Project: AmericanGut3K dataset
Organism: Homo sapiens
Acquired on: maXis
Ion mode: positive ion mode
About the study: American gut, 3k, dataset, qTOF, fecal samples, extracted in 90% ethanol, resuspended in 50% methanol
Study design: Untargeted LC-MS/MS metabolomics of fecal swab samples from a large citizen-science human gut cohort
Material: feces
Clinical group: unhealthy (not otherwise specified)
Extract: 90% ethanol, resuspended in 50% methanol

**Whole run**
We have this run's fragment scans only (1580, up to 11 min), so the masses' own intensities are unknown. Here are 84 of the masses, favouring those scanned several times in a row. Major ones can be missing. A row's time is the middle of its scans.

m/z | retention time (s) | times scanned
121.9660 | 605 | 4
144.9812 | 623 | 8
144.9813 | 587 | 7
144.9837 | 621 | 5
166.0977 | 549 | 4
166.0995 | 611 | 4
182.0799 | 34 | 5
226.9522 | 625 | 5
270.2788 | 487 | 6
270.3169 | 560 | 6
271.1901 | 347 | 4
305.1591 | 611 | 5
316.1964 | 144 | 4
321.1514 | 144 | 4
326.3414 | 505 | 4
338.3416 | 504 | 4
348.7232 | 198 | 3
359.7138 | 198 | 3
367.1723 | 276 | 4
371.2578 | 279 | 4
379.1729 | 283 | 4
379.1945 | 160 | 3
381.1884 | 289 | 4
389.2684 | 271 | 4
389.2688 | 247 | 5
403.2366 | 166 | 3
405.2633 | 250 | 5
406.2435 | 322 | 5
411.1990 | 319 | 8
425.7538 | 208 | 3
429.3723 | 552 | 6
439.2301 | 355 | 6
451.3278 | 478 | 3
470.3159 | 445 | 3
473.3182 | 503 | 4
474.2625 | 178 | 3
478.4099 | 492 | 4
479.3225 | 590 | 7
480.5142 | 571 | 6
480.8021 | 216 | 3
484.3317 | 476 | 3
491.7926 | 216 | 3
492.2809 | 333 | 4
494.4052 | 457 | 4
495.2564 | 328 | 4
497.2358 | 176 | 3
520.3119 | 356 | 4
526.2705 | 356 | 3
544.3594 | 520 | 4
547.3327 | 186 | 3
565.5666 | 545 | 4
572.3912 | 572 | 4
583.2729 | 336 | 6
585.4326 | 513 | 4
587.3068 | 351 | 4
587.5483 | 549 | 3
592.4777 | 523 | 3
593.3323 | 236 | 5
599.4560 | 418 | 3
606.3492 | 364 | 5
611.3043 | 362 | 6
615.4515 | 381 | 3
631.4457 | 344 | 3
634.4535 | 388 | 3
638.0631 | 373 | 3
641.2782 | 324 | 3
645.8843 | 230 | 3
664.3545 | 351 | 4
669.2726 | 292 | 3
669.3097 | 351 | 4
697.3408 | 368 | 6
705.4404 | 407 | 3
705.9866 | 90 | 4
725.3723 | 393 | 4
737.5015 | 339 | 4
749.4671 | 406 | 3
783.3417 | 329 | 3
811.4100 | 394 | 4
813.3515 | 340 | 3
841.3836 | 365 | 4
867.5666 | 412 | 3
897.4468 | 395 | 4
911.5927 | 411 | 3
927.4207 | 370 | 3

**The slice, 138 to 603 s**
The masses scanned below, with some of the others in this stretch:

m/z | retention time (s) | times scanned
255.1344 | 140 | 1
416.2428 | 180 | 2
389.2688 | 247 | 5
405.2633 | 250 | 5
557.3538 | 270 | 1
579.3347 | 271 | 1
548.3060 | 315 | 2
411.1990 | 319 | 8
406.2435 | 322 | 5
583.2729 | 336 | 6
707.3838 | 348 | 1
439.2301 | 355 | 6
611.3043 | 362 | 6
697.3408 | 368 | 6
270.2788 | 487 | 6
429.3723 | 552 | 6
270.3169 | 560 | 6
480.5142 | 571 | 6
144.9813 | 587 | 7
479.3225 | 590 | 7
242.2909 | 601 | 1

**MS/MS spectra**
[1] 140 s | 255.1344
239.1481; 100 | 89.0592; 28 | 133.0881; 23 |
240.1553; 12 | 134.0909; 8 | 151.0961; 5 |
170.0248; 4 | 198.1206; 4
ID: Tentative composition C12H19N2O4+. A better scan would help confirm this. Much of the strong signal is not assigned to this ion.

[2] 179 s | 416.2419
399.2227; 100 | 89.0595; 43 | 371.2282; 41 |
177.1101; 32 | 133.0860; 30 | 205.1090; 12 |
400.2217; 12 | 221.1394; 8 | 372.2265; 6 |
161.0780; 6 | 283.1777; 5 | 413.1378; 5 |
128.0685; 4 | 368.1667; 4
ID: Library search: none. Formula: undetermined. Low-mass fragments fit 89.0595 C4H9O2+.

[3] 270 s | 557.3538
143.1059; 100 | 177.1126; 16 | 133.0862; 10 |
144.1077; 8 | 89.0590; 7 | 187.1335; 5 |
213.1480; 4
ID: [M+H]+ of C26H52O12, probably CCCCCC(=O)OCCOCCOCCOCCOCCOCCOCCOCCOCCOCCO. (p = 0.72). Class: Fatty Acyls.
Structure candidates for C26H52O12 [M+H]+, most likely first: CCCCCC(=O)OCCOCCOCCOCCOCCOCCOCCOCCOCCOCCO: 0.72 | other: 0.28
Peak formulas, by exact mass: 89.0590 = C4H9O2+ | 143.1059 = C8H15O2+ | 187.1335 = C10H19O3+ | 213.1480 = C12H21O3+

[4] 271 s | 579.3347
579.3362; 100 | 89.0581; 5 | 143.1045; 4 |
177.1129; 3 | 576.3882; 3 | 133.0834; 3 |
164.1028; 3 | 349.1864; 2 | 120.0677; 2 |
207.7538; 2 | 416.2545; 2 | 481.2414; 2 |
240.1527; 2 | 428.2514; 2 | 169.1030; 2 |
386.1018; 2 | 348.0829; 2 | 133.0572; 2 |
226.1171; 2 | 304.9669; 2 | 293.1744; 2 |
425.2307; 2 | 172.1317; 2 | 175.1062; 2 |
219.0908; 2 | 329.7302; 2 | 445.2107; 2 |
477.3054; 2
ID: Elutes with scan 3, and together they fit one molecule, C26H52O12, as [M+H]+ there and [M+Na]+ here. That would make the ion C26H52NaO12+.

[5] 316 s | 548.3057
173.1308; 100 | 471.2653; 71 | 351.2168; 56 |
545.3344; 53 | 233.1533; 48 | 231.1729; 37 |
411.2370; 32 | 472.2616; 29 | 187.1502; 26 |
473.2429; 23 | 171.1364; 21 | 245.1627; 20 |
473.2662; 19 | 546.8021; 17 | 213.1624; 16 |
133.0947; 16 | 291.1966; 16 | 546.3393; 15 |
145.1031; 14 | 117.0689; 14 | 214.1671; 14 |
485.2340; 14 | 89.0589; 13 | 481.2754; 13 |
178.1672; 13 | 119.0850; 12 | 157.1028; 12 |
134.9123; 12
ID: Tentative composition C26H46NO11+.

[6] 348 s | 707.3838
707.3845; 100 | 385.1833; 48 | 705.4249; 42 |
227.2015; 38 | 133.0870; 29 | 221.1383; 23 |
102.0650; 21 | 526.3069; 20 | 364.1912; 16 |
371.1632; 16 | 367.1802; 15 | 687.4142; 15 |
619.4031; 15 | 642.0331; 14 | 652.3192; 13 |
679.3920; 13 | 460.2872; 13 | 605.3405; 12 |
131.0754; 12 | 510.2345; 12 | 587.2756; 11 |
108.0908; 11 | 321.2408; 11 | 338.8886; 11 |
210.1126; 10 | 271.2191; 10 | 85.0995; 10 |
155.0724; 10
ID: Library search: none. Formula: undetermined. Low-mass fragments fit 102.0650 C3H8N3O+.

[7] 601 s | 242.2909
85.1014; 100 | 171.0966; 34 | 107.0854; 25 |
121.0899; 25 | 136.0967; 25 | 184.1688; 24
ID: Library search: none. Formula: undetermined.

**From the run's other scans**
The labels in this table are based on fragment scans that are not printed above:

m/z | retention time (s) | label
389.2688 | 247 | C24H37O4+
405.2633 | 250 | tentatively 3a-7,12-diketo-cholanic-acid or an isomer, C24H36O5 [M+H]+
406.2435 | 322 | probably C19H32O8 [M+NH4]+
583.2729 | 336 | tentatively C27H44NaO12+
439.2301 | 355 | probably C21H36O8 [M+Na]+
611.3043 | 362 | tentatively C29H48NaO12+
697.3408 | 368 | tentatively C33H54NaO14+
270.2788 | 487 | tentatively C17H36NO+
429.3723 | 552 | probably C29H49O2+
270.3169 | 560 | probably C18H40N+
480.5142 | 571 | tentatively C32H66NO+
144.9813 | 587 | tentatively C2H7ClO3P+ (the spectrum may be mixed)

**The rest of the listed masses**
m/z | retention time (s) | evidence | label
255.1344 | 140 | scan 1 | tentatively C12H19N2O4+ (the spectrum may be mixed)
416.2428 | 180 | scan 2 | unknown
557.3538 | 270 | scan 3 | likely CCCCCC(=O)OCCOCCOCCOCCOCCOCCOCCOCCOCCOCCO, C26H52O12 [M+H]+, usually a lab contaminant
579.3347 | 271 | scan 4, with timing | probably [M+Na]+ of the molecule that gives 557.3538 (likely CCCCCC(=O)OCCOCCOCCOCCOCCOCCOCCOCCOCCOCCO), usually a lab contaminant
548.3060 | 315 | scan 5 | tentatively C26H46NO11+
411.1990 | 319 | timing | probably [M+Na]+ of the molecule that gives 406.2435 (C19H32O8)
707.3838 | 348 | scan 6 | unknown
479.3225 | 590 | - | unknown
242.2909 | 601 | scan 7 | unknown

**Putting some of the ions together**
- At 270 s, 2 masses probably come from one molecule, likely CCCCCC(=O)OCCOCCOCCOCCOCCOCCOCCOCCOCCOCCO (C26H52O12), usually a lab contaminant: 557.3538 [M+H]+ and 579.3347 [M+Na]+.
- At 322 s, 2 masses probably come from one molecule, C19H32O8: 406.2435 [M+NH4]+ and 411.1990 [M+Na]+.